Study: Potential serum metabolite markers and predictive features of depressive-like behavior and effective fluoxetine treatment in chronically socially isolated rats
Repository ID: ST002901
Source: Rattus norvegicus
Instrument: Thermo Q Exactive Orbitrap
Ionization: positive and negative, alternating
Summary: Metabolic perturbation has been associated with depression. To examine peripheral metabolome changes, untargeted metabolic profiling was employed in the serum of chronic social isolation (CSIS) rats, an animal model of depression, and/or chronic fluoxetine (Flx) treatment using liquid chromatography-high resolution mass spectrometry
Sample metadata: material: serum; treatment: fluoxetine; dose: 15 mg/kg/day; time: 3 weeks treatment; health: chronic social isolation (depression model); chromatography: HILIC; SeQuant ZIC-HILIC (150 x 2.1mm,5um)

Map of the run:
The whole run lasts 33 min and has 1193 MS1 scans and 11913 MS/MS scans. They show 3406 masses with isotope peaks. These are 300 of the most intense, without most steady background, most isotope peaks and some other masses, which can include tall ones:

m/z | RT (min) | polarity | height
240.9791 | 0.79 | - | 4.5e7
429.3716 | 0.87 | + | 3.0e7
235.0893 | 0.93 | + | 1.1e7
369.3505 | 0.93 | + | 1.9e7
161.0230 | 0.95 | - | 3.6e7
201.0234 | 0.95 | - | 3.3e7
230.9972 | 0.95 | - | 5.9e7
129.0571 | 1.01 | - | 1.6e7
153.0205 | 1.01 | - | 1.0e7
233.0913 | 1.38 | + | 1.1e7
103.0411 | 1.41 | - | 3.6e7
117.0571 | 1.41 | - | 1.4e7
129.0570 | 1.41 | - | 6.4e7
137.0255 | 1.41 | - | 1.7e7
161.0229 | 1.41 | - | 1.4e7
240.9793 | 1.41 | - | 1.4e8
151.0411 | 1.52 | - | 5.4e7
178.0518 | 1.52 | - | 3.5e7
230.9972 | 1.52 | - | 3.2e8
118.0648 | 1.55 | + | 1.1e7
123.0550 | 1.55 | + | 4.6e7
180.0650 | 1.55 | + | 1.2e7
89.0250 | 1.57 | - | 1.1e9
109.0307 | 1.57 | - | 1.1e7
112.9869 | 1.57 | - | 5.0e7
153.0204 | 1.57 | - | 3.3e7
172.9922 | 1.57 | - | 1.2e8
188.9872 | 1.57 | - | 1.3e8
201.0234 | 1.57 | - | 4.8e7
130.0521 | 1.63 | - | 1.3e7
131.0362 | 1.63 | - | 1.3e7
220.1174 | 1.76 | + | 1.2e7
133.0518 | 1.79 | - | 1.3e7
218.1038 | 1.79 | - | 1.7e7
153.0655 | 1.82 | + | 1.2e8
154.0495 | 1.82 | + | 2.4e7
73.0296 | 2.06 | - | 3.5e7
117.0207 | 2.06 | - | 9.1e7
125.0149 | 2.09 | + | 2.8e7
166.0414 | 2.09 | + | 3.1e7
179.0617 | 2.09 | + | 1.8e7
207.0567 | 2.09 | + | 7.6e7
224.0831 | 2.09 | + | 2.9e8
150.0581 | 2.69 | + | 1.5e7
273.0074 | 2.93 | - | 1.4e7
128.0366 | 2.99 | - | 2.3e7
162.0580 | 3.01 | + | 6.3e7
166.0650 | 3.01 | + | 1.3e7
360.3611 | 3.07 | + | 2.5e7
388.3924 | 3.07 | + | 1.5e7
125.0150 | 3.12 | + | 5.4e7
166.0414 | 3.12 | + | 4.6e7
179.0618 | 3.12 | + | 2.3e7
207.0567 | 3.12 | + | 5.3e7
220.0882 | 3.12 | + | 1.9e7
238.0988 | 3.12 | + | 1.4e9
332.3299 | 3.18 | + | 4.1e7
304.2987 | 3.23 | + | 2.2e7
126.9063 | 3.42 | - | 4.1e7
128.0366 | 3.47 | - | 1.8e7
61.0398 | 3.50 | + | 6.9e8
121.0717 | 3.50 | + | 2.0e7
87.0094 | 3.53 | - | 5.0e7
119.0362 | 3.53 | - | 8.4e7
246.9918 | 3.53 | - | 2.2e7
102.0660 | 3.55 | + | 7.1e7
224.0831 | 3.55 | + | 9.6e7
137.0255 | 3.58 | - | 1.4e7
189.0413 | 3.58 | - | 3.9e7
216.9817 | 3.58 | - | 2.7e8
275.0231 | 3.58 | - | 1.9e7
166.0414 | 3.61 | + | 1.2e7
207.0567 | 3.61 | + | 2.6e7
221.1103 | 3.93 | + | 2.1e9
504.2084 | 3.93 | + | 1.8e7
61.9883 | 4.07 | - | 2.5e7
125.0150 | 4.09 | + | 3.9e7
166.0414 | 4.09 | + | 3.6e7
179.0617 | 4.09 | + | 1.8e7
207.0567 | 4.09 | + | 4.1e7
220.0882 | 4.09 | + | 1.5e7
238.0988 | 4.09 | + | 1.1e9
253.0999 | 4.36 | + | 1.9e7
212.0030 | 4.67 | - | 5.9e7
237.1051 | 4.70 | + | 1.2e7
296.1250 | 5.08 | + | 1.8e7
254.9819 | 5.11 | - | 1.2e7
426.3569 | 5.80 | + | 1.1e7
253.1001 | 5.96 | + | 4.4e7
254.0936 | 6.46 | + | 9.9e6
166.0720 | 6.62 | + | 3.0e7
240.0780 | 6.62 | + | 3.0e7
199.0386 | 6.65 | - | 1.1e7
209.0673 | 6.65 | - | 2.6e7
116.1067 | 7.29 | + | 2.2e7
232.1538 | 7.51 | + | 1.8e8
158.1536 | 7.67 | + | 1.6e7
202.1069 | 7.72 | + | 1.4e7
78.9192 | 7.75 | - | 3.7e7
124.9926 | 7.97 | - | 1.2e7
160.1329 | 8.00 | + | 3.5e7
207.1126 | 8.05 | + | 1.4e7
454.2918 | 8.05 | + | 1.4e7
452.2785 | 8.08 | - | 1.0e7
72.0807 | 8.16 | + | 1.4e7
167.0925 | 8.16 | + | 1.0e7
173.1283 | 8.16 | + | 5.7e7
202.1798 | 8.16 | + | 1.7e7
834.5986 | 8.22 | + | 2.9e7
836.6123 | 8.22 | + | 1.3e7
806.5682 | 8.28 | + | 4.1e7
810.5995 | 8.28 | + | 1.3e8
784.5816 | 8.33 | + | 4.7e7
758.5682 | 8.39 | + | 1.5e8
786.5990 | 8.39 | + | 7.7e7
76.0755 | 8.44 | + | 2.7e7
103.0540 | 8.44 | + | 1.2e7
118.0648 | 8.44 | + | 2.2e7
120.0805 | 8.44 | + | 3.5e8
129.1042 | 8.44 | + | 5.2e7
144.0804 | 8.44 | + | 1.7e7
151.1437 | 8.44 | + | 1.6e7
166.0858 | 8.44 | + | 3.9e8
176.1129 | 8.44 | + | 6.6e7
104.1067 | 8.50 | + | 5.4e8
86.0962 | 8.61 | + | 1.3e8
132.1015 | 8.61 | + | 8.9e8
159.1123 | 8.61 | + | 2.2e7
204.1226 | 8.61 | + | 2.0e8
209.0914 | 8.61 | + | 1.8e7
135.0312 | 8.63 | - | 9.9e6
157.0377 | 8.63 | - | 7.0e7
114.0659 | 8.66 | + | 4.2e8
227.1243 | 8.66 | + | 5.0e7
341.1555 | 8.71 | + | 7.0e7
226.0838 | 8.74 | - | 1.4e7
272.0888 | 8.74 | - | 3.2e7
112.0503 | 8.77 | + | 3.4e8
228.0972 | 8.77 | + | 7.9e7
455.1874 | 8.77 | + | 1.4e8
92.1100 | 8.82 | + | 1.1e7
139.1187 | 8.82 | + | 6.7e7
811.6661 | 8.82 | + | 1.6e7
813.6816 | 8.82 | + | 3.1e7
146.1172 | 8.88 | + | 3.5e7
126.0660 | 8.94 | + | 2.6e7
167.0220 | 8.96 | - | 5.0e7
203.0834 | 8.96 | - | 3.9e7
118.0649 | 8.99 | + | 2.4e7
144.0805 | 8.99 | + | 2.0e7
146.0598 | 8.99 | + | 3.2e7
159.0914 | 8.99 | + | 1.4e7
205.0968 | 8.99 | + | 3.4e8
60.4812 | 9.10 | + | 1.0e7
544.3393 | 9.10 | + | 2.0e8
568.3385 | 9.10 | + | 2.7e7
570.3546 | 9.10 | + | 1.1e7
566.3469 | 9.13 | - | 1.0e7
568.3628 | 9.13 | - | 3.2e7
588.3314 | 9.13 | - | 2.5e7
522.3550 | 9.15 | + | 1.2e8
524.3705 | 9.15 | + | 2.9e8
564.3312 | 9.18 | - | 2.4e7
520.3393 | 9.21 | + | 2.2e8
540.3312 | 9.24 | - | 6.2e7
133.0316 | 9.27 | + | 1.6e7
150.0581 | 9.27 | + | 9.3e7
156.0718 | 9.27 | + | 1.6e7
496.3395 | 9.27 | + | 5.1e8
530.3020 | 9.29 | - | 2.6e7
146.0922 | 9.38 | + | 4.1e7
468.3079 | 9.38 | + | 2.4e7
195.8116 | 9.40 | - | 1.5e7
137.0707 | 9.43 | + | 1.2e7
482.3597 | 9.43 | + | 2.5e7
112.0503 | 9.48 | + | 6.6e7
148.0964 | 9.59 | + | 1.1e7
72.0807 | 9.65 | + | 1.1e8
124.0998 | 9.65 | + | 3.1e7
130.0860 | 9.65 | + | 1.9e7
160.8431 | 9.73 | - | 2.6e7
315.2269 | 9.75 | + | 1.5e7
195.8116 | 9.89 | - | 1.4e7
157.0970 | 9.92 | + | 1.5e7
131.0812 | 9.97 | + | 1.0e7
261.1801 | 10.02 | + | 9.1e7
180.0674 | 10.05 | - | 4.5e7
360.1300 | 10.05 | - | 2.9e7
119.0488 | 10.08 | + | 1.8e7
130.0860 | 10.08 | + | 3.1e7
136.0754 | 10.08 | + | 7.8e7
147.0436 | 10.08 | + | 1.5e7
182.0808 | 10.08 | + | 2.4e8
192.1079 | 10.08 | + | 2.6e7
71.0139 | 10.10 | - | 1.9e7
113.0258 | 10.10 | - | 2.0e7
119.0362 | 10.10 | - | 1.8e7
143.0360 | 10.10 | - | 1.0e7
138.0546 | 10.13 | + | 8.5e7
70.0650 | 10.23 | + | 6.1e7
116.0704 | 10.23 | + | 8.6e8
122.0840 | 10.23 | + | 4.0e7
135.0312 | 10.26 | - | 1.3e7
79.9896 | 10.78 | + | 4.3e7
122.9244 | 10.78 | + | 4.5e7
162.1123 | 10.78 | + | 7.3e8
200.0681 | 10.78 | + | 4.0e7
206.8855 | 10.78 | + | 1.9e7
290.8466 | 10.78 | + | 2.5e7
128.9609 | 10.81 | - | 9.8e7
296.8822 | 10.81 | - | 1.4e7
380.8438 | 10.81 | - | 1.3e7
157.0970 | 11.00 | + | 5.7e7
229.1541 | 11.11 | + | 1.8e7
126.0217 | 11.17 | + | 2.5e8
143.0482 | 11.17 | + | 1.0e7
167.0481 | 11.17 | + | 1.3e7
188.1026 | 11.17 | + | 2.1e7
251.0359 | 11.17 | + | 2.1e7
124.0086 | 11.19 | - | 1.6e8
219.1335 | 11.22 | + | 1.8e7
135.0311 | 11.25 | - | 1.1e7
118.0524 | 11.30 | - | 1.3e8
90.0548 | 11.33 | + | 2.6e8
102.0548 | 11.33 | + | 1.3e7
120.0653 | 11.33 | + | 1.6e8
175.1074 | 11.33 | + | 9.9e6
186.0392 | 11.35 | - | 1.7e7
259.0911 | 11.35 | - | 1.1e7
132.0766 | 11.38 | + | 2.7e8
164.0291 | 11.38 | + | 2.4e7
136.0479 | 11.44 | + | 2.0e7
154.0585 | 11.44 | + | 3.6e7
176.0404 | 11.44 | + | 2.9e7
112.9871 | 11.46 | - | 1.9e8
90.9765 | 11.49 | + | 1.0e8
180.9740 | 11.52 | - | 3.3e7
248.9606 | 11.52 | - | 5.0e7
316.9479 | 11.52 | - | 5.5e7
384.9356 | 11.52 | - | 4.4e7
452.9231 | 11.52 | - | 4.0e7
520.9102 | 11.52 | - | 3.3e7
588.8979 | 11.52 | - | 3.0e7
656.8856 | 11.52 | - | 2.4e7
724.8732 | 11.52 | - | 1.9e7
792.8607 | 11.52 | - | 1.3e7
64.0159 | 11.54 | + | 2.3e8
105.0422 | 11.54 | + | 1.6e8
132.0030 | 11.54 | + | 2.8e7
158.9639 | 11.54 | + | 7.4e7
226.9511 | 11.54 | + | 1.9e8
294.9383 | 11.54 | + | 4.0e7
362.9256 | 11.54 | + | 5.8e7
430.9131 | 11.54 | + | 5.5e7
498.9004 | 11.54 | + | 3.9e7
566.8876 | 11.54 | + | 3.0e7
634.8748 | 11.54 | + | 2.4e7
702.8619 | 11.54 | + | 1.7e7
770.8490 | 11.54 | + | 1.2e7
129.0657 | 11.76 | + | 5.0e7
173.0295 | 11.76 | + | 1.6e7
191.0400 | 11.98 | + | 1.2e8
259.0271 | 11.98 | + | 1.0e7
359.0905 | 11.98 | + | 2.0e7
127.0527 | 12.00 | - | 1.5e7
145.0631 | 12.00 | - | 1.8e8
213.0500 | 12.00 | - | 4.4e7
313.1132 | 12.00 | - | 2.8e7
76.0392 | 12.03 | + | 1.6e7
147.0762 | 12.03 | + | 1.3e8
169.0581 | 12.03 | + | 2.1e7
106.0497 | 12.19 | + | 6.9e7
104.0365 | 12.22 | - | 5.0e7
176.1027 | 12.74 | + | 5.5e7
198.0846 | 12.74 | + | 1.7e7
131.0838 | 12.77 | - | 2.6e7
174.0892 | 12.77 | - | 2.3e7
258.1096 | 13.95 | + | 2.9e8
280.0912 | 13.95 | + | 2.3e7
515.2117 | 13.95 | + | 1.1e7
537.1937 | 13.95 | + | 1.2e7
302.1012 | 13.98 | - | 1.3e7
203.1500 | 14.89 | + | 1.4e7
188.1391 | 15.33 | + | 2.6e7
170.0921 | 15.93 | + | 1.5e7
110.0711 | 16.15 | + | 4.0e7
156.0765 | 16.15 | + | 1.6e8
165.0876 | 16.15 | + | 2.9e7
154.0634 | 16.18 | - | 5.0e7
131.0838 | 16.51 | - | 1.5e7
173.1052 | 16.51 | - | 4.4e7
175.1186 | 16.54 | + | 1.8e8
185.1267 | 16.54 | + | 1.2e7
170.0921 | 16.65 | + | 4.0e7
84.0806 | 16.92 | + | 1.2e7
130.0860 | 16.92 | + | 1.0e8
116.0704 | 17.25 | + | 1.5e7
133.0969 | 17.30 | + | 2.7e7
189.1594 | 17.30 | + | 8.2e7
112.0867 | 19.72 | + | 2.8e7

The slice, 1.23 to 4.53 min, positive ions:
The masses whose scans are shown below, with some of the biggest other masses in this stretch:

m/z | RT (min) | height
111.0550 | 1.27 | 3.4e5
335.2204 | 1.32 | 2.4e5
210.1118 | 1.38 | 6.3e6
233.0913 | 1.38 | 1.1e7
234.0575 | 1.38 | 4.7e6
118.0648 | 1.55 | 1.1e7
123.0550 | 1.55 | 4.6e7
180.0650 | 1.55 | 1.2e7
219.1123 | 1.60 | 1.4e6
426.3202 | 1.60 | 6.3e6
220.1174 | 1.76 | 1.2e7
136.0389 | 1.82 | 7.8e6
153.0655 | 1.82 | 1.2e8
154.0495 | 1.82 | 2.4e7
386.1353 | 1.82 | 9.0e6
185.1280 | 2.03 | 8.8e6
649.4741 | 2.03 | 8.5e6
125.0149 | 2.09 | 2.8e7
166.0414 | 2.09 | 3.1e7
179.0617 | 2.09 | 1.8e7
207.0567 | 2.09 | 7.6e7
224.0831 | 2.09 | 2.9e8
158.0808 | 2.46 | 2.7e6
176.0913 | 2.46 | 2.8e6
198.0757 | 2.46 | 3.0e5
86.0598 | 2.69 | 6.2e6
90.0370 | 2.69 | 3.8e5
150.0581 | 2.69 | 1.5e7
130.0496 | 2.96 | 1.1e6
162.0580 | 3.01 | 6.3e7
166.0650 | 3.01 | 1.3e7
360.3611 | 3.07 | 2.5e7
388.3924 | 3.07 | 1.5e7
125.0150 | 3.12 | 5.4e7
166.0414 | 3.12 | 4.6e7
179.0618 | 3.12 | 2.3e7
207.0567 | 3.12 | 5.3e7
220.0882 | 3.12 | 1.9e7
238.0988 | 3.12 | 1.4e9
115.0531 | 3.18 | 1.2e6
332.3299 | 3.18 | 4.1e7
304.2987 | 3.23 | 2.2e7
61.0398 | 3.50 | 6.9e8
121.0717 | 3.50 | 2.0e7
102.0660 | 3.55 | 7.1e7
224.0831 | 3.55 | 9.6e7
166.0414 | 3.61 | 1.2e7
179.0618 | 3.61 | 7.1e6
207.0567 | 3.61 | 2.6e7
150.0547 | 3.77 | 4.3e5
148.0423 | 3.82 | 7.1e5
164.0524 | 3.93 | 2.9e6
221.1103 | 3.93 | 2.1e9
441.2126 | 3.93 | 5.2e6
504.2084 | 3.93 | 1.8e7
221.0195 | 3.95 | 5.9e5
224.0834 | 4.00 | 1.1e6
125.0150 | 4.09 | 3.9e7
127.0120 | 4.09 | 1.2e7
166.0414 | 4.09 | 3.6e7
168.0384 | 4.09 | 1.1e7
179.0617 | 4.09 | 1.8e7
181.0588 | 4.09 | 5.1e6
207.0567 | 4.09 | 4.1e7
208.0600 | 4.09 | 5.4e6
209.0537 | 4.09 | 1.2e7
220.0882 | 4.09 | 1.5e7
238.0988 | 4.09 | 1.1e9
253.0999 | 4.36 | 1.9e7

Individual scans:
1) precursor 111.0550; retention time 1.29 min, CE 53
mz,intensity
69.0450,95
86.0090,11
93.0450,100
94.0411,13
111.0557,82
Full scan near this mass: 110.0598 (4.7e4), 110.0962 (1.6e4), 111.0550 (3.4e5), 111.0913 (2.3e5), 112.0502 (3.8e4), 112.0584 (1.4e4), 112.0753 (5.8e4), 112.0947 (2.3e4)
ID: Ion C5H7N2O+, likely [M+H]+ of C5H6N2O; structure open. Confidence 0.77.
Chance of each structure for C5H6N2O [M+H]+:
- 1-Acetylimidazole, CC(=O)n1ccnc1 (0.34)
- 1-(1H-pyrazol-4-yl)ethanone, CC(=O)c1cn[nH]c1 (0.05)
- 1-(1H-pyrazol-5-yl)ethanone, CC(=O)c1ccn[nH]1 (0.04)
- not listed (0.57)
Annotated peaks:
- 69.0450 C3H5N2+ (C2H2O lost)
- 93.0450 C5H5N2+ (H2O lost)
- 111.0557 C5H7N2O+ (precursor)

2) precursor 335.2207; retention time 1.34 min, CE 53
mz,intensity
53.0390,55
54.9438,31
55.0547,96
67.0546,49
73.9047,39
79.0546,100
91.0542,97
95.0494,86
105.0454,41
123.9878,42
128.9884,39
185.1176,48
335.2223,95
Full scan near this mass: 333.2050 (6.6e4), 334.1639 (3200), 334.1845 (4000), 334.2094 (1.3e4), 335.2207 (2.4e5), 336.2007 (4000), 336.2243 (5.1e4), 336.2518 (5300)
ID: Composition C20H31O4+; not identified further. Confidence 1.00.
Annotated peaks:
- 53.0390 C4H5+
- 55.0547 C4H7+
- 67.0546 C5H7+
- 79.0546 C6H7+
- 91.0542 C7H7+
- 95.0494 C6H7O+
- 185.1176 C10H17O3+
- 335.2223 C20H31O4+ (precursor)

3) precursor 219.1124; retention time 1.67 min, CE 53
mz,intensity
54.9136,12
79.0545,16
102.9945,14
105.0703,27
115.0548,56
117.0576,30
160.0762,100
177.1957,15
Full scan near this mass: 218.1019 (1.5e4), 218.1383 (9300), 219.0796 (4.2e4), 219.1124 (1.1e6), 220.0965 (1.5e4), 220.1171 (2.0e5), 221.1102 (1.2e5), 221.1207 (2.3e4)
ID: Tentatively N-Acetylserotonin, CC(=O)NCCc1c[nH]c2ccc(O)cc12 (C12H14N2O2, [M+H]+). Confidence 0.50. Likely class: Indoles and derivatives.
Chance of each structure for C12H14N2O2 [M+H]+:
- N-Acetylserotonin, CC(=O)NCCc1c[nH]c2ccc(O)cc12 (0.50)
- not listed (0.50)
Annotated peaks:
- 79.0545 C6H7+
- 105.0703 C8H9+
- 115.0548 C9H7+
- 117.0576 C8H7N+•
- 160.0762 C10H10NO+ (C2H5NO lost)

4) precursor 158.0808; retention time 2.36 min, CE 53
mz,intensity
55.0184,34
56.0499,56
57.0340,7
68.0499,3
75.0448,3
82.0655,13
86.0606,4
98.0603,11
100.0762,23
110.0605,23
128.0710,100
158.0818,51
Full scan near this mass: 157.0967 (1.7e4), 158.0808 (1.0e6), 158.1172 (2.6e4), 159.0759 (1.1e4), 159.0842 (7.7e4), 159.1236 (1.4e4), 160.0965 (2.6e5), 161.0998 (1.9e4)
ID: Composition C7H12NO3+; not identified further. Confidence 1.00.
Annotated peaks:
- 55.0184 C3H3O+
- 56.0499 C3H6N+
- 57.0340 C3H5O+
- 82.0655 C5H8N+ (C2H4O3 lost)
- 86.0606 C4H8NO+ (C3H4O2 lost)
- 98.0603 C5H8NO+ (C2H4O2 lost)
- 100.0762 C5H10NO+ (C2H2O2 lost)
- 110.0605 C6H8NO+ (CH4O2 lost)
- 128.0710 C6H10NO2+ (CH2O lost)
- 158.0818 C7H12NO3+ (precursor)

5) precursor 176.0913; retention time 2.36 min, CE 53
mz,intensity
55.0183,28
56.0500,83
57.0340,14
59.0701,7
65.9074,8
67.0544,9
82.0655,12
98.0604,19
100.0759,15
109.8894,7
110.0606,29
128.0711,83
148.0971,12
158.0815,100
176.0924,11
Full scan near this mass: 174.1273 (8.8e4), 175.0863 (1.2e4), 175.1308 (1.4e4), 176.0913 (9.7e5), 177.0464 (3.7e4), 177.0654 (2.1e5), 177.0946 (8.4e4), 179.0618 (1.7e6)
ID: Ion C7H14NO4+, likely [M+H]+ of C7H13NO4; structure open. Confidence 0.92.
Annotated peaks:
- 55.0183 C3H3O+
- 56.0500 C3H6N+
- 57.0340 C3H5O+
- 67.0544 C5H7+
- 82.0655 C5H8N+ (C2H6O4 lost)
- 98.0604 C5H8NO+ (C2H6O3 lost)
- 100.0759 C5H10NO+ (C2H4O3 lost)
- 110.0606 C6H8NO+
- 128.0711 C6H10NO2+ (CH4O2 lost)
- 148.0971 C6H14NO3+ (CO lost)
- 158.0815 C7H12NO3+ (H2O lost)
- 176.0924 C7H14NO4+ (precursor)

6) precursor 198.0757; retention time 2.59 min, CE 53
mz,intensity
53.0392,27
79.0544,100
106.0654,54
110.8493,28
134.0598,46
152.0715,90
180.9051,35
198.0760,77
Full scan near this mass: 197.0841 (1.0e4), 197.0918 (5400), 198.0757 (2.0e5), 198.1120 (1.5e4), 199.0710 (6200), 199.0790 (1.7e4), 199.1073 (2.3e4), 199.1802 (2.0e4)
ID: Ion C9H12NO4+, likely [M+H]+ of C9H11NO4; structure open. Confidence 0.76.
Chance of each structure for C9H11NO4 [M+H]+:
- dopa, NC(Cc1ccc(O)c(O)c1)C(=O)O (0.07)
- 2-(4-hydroxy-3,5-dimethyl-6-oxo-1H-pyridin-2-yl)acetic acid, Cc1c(O)nc(CC(=O)O)c(C)c1O (0.05)
- CC=C1C=C(C(=O)O)NC(C(=O)O)C1 (in silico) (0.04)
- not listed (0.84)
Annotated peaks:
- 53.0392 C4H5+
- 79.0544 C6H7+
- 106.0654 C7H8N+ (C2H4O4 lost)
- 134.0598 C8H8NO+ (CH2O2 + H2O lost)
- 152.0715 C8H10NO2+ (CH2O2 lost)
- 198.0760 C9H12NO4+ (precursor)

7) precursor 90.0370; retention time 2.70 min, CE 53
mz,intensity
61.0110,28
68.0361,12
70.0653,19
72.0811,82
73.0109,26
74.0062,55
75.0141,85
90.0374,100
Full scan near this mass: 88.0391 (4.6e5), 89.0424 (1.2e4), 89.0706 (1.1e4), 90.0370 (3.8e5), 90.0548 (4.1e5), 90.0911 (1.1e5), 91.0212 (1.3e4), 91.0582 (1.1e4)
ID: Ion C3H8NS+, likely [M+H]+ of C3H7NS; structure open. Confidence 0.99.
Chance of each structure for C3H7NS [M+H]+:
- 2-methylsulfanylethanimine, CSCC=N (0.08)
- N-methylsulfanylethenamine, C=CNSC (0.04)
- methyl ethanimidothioate, CSC(C)=N (0.04)
- not listed (0.84)
Annotated peaks:
- 61.0110 C2H5S+ (CH3N lost)
- 73.0109 C3H5S+ (NH3 lost)
- 74.0062 C2H4NS+ (CH4 lost)
- 90.0374 C3H8NS+ (precursor)

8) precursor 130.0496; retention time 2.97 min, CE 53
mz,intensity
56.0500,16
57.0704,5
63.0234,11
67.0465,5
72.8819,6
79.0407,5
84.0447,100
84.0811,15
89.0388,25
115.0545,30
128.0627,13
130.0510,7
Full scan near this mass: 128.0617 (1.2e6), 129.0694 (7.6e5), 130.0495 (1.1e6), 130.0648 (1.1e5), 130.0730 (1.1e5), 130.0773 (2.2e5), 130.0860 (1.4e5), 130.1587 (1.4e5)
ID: Ion C5H8NO3+, likely [M+H]+ of C5H7NO3; structure open. Confidence 0.80.
Chance of each structure for C5H7NO3 [M+H]+:
- Pyroglutamic acid, O=C1CCC(C(=O)O)N1 (0.20)
- 4-Oxoproline, O=C1CNC(C(=O)O)C1 (0.04)
- [(2R)-5-oxopyrrolidin-2-yl] formate, O=COC1CCC(=O)N1 (0.03)
- not listed (0.73)
Annotated peaks:
- 56.0500 C3H6N+ (C2H2O3 lost)
- 84.0447 C4H6NO+ (CH2O2 lost)
- 130.0510 C5H8NO3+ (precursor)

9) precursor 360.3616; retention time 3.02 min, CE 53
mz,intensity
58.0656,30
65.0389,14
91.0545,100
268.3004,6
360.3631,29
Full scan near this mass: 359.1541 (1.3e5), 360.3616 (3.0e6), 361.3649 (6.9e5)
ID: Cetalkonium, CCCCCCCCCCCCCCCC[N+](C)(C)Cc1ccccc1 or a close isomer (C25H46N, [M]+). Confidence 0.96. Likely class: Benzene and substituted derivatives.
Annotated peaks:
- 58.0656 C3H8N+
- 65.0389 C5H5+
- 91.0545 C7H7+
- 268.3004 C18H38N+ (C7H8 lost)
- 360.3631 C25H46N+ (precursor)

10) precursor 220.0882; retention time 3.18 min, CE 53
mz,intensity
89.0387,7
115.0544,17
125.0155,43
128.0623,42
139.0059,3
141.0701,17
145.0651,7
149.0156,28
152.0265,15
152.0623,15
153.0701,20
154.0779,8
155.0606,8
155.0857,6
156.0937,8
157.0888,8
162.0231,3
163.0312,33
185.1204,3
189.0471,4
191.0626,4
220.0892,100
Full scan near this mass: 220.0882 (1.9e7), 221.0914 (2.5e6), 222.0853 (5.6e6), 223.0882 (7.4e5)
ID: Composition C13H15ClN+; not identified further. Confidence 0.98. Likely class: Benzene and substituted derivatives.
Annotated peaks:
- 89.0387 C7H5+
- 115.0544 C9H7+
- 125.0155 C7H6Cl+ (C6H9N lost)
- 128.0623 C10H8+•
- 141.0701 C11H9+ (C2H6ClN lost)
- 149.0156 C9H6Cl+ (C4H9N lost)
- 152.0265 C8H7ClN+ (C5H8 lost)
- 154.0779 C12H10+•
- 155.0857 C12H11+ (CH4ClN lost)
- 156.0937 C12H12+•
- 157.0888 C11H11N+•
- 163.0312 C10H8Cl+ (C3H7N lost)
- 189.0471 C12H10Cl+ (CH5N lost)
- 191.0626 C12H12Cl+ (CH3N lost)
- 220.0892 C13H15ClN+ (precursor)

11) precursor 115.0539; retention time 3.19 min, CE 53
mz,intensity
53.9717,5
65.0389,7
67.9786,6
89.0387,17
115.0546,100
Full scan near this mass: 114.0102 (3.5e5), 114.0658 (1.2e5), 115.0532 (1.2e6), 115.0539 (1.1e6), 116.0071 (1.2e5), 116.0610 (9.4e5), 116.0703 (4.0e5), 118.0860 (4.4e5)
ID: Composition C9H7+; not identified further. Confidence 0.95.
Annotated peaks:
- 65.0389 C5H5+ (C4H2 lost)
- 89.0387 C7H5+ (C2H2 lost)
- 115.0546 C9H7+ (precursor)

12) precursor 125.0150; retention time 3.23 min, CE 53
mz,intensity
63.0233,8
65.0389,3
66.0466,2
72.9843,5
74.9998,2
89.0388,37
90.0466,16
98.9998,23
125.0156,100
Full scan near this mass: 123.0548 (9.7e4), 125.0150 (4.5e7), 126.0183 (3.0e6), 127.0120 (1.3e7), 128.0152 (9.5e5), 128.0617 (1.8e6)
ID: Composition C7H6Cl+; not identified further. Confidence 0.99.
Annotated peaks:
- 63.0233 C5H3+ (C2H3Cl lost)
- 65.0389 C5H5+ (C2HCl lost)
- 72.9843 C3H2Cl+ (C4H4 lost)
- 74.9998 C3H4Cl+ (C4H2 lost)
- 89.0388 C7H5+ (HCl lost)
- 90.0466 C7H6+•
- 98.9998 C5H4Cl+ (C2H2 lost)
- 125.0156 C7H6Cl+ (precursor)

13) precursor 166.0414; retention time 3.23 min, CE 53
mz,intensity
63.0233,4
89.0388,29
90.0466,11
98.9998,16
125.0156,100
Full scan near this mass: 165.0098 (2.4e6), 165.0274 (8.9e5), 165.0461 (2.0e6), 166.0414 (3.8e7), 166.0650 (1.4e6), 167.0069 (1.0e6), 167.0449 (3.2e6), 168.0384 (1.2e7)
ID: Composition C9H9ClN+; not identified further. Confidence 0.99. Likely class: Benzene and substituted derivatives.
Annotated peaks:
- 63.0233 C5H3+
- 89.0388 C7H5+ (C2H4ClN lost)
- 90.0466 C7H6+•
- 98.9998 C5H4Cl+ (C4H5N lost)
- 125.0156 C7H6Cl+ (C2H3N lost)

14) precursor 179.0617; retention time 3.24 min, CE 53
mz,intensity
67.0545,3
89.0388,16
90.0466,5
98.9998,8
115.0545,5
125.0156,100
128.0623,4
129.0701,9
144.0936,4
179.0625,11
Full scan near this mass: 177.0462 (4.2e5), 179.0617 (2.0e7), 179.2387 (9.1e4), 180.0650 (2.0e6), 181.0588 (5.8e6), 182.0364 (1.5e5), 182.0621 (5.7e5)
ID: Composition C11H12Cl+; not identified further. Confidence 0.99. Likely class: Benzene and substituted derivatives.
Annotated peaks:
- 89.0388 C7H5+ (C4H7Cl lost)
- 98.9998 C5H4Cl+ (C6H8 lost)
- 115.0545 C9H7+ (C2H5Cl lost)
- 125.0156 C7H6Cl+ (C4H6 lost)
- 129.0701 C10H9+ (CH3Cl lost)
- 179.0625 C11H12Cl+ (precursor)

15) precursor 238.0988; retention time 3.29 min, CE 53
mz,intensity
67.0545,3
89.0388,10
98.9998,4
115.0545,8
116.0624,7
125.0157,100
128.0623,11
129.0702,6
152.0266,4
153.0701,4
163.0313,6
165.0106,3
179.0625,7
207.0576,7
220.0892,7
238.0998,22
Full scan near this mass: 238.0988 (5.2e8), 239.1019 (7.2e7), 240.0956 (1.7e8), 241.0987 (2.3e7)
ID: Putatively Ketamine (C13H16ClNO, [M+H]+): CNC1(c2ccccc2Cl)CCCCC1=O. Compound class: Benzenoids > Benzene and substituted derivatives.
Annotated peaks:
- 67.0545 C5H7+
- 89.0388 C7H5+
- 98.9998 C5H4Cl+
- 115.0545 C9H7+
- 125.0157 C7H6Cl+ chlorobenzyl
- 128.0623 C10H8+•
- 129.0702 C10H9+
- 152.0266 C8H7ClN+ (C5H10O lost)
- 163.0313 C10H8Cl+ (C3H9NO lost)
- 165.0106 C9H6ClO+ (C4H11N lost)
- 238.0998 C13H17ClNO+ (precursor)

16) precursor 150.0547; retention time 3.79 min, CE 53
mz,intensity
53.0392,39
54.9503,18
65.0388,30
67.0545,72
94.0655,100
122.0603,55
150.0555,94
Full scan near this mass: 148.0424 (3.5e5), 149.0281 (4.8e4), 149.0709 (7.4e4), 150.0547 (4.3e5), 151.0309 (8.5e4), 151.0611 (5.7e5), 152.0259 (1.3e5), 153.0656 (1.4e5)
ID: Neutral formula C8H9NO3 ([M+H-H2O]+); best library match Pyridoxal, SMILES Cc1ncc(CO)c(C=O)c1O. Belongs to Organoheterocyclic compounds > Pyridines and derivatives.
Annotated peaks:
- 53.0392 C4H5+ (C4H3NO2 lost)
- 65.0388 C5H5+ (C3H3NO2 lost)
- 67.0545 C5H7+ (C3HNO2 lost)
- 94.0655 C6H8N+ (C2O2 lost)
- 122.0603 C7H8NO+ (CO lost)
- 150.0555 C8H8NO2+ (precursor)

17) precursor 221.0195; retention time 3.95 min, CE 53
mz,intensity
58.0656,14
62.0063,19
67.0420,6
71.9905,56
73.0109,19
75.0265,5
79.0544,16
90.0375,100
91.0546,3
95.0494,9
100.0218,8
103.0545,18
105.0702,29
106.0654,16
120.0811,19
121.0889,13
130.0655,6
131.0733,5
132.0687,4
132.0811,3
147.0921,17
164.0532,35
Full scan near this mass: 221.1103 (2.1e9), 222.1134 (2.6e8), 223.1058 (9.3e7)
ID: Unassigned. The spectrum may be mixed.

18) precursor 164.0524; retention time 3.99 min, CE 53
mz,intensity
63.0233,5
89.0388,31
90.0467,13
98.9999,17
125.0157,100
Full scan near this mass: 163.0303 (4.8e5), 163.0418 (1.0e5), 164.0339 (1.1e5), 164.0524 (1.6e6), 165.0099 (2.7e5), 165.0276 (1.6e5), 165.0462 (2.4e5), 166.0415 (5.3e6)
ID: Composition C9H10NS+; not identified further. May be an in-source fragment. Some main peaks are unassigned, so the spectrum may be mixed.

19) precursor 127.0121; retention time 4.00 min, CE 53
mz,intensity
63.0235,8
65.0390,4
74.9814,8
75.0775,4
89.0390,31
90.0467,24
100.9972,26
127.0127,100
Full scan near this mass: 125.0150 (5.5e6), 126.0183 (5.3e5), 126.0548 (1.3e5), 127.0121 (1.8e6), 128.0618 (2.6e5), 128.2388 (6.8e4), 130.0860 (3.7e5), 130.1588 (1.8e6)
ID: Composition C7H6Cl+; not identified further. The selected precursor is its M+2 isotope peak. Confidence 0.91.

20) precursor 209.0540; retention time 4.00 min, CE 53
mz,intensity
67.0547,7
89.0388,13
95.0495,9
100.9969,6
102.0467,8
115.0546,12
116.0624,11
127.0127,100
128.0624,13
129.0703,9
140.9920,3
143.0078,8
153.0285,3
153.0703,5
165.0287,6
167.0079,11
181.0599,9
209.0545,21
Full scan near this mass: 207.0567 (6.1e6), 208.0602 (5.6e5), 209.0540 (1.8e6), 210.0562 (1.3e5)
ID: Ion formula probably C12H12ClO+. The selected precursor is its M+2 isotope peak.

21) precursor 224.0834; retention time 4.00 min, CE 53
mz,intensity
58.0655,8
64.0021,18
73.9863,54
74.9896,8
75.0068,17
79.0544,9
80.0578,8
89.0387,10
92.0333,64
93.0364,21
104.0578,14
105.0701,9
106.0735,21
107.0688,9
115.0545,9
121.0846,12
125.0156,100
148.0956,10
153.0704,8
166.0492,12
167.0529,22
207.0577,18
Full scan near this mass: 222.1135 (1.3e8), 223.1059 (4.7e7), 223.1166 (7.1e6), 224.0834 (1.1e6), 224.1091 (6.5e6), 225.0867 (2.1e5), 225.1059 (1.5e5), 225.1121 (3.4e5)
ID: Ion formula probably C12H15ClNO+. The spectrum may be mixed.

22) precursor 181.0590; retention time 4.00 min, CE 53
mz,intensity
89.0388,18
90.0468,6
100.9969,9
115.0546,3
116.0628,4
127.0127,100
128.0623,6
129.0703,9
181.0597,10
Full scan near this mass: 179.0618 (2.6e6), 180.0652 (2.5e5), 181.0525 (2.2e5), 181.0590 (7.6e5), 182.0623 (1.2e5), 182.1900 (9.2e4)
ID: Composition C11H12Cl+; not identified further. The selected precursor is its M+2 isotope peak.

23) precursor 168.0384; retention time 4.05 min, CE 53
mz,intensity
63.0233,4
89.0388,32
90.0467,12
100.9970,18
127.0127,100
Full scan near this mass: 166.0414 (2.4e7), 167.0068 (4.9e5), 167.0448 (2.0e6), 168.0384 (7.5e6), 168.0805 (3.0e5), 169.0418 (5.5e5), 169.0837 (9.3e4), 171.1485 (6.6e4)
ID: Composition C9H9ClN+; not identified further. The selected precursor is its M+2 isotope peak.

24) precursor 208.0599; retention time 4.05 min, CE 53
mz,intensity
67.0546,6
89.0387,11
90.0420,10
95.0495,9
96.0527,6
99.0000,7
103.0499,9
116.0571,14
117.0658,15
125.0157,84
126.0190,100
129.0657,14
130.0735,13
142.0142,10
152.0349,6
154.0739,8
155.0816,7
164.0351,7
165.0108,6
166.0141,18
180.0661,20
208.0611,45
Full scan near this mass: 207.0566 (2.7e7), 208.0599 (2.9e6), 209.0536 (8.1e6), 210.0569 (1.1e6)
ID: Composition C12H12ClO+; not identified further. The selected precursor is its M+1 isotope peak.

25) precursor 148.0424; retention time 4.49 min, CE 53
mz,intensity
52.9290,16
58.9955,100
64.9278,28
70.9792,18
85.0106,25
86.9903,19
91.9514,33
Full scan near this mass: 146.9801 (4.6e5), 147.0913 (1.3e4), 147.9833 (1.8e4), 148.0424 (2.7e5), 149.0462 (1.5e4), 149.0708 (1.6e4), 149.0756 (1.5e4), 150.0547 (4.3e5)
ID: Composition C5H10NO2S+; not identified further. This scan alone may not settle the call. Confidence 0.96.
Annotated peaks:
- 58.9955 C2H3S+ (C3H7NO2 lost)
- 85.0106 C4H5S+ (CH5NO2 lost)
- 86.9903 C3H3OS+ (C2H7NO lost)

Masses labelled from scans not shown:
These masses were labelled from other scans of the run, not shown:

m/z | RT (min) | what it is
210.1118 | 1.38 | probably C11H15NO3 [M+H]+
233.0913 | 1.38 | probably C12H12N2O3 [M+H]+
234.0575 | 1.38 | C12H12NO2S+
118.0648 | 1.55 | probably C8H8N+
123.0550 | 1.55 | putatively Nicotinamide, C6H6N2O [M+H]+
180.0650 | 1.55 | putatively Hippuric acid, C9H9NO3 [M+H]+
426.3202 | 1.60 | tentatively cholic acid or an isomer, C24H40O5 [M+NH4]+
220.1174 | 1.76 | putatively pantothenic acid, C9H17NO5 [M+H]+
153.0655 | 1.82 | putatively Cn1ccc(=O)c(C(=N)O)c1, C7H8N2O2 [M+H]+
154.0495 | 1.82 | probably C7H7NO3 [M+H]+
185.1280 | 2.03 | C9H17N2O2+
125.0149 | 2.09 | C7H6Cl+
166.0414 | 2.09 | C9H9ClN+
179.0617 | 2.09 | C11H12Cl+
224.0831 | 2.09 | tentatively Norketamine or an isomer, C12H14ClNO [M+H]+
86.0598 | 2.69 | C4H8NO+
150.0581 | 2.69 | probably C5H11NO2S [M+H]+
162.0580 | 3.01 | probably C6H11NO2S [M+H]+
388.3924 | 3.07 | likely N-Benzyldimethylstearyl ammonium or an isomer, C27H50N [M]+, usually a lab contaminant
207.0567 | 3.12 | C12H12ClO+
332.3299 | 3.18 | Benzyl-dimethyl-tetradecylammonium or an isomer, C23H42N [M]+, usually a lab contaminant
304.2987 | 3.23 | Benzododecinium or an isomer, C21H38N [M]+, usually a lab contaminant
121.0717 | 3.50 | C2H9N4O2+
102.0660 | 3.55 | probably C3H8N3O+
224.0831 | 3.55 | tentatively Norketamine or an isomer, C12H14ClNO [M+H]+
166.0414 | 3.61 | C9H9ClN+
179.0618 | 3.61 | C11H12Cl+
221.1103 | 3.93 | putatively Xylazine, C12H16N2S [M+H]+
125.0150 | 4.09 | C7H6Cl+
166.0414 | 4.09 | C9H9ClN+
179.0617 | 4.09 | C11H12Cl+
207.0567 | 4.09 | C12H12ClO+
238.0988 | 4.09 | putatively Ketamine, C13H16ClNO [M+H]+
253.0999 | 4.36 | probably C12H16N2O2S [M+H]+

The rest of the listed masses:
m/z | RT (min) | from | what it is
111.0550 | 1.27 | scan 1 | probably C5H6N2O [M+H]+
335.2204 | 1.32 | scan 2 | C20H31O4+
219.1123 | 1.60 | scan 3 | tentatively N-Acetylserotonin, C12H14N2O2 [M+H]+
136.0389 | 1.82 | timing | probably [M+H-H2O]+ of the molecule that gives 154.0495 (C7H7NO3)
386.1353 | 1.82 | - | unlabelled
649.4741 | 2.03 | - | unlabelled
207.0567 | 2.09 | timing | probably [M+H-NH3]+ of the molecule that gives 224.0831 (tentatively Norketamine or an isomer)
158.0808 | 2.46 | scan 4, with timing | probably [M+H-H2O]+ of the molecule that gives 176.0913 (C7H13NO4)
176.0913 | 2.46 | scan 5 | probably C7H13NO4 [M+H]+
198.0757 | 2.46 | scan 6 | probably C9H11NO4 [M+H]+
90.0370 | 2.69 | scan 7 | probably C3H7NS [M+H]+
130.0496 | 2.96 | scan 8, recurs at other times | probably C5H7NO3 [M+H]+ (perhaps background, or a peak's tail)
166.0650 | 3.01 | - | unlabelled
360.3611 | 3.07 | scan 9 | Cetalkonium or an isomer, C25H46N [M]+, usually a lab contaminant
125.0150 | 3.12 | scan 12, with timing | C7H6Cl+, probably an in-source fragment of the molecule that gives 238.0988 (putatively Ketamine)
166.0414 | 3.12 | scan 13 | C9H9ClN+
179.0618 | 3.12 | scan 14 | C11H12Cl+
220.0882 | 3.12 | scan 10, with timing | probably [M+H-H2O]+ of the molecule that gives 238.0988 (putatively Ketamine)
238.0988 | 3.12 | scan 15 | putatively Ketamine, C13H16ClNO [M+H]+
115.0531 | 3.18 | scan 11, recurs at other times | C9H7+ (perhaps background, or a peak's tail)
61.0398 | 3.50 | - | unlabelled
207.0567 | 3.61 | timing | probably [M+H-NH3]+ of the molecule that gives 224.0831 (tentatively Norketamine or an isomer)
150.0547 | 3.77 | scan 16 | putatively Pyridoxal, C8H9NO3 [M+H-H2O]+
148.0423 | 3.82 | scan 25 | probably C5H10NO2S+
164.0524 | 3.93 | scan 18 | probably C9H10NS+ (the spectrum may be mixed)
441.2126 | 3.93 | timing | probably [2M+H]+ of the molecule that gives 221.1103 (putatively Xylazine)
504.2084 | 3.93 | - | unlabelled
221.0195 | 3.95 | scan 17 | unlabelled
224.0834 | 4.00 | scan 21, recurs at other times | tentatively C12H15ClNO+ (the spectrum may be mixed) (perhaps background, or a peak's tail)
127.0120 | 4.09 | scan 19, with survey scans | probably an isotope peak of 125.0150
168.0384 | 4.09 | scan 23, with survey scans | probably an isotope peak of 166.0414
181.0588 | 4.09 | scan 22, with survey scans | probably an isotope peak of 179.0617
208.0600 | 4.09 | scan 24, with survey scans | probably an isotope peak of 207.0567
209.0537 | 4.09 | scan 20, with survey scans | probably an isotope peak of 207.0567
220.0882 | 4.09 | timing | probably [M+H-H2O]+ of the molecule that gives 238.0988 (putatively Ketamine)

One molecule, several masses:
- At 1.82 min, 2 masses probably come from one molecule, C7H7NO3: 154.0495 [M+H]+ and 136.0389 [M+H-H2O]+.
- At 2.09 min, 2 masses probably come from one molecule, tentatively Norketamine or an isomer (C12H14ClNO): 224.0831 [M+H]+ and 207.0567 [M+H-NH3]+.
- At 2.46 min, 2 masses probably come from one molecule, C7H13NO4: 176.0913 [M+H]+ and 158.0808 [M+H-H2O]+.
- At 3.12 min, 3 masses probably come from one molecule, putatively Ketamine (C13H16ClNO): 238.0988 [M+H]+, 220.0882 [M+H-H2O]+ and 125.0150 fragment.
- At 3.55 min, 2 masses probably come from one molecule, tentatively Norketamine or an isomer (C12H14ClNO): 224.0831 [M+H]+ and 207.0567 [M+H-NH3]+.
- At 3.93 min, 2 masses probably come from one molecule, putatively Xylazine (C12H16N2S): 221.1103 [M+H]+ and 441.2126 [2M+H]+.
- At 4.09 min, 2 masses probably come from one molecule, putatively Ketamine (C13H16ClNO): 238.0988 [M+H]+ and 220.0882 [M+H-H2O]+.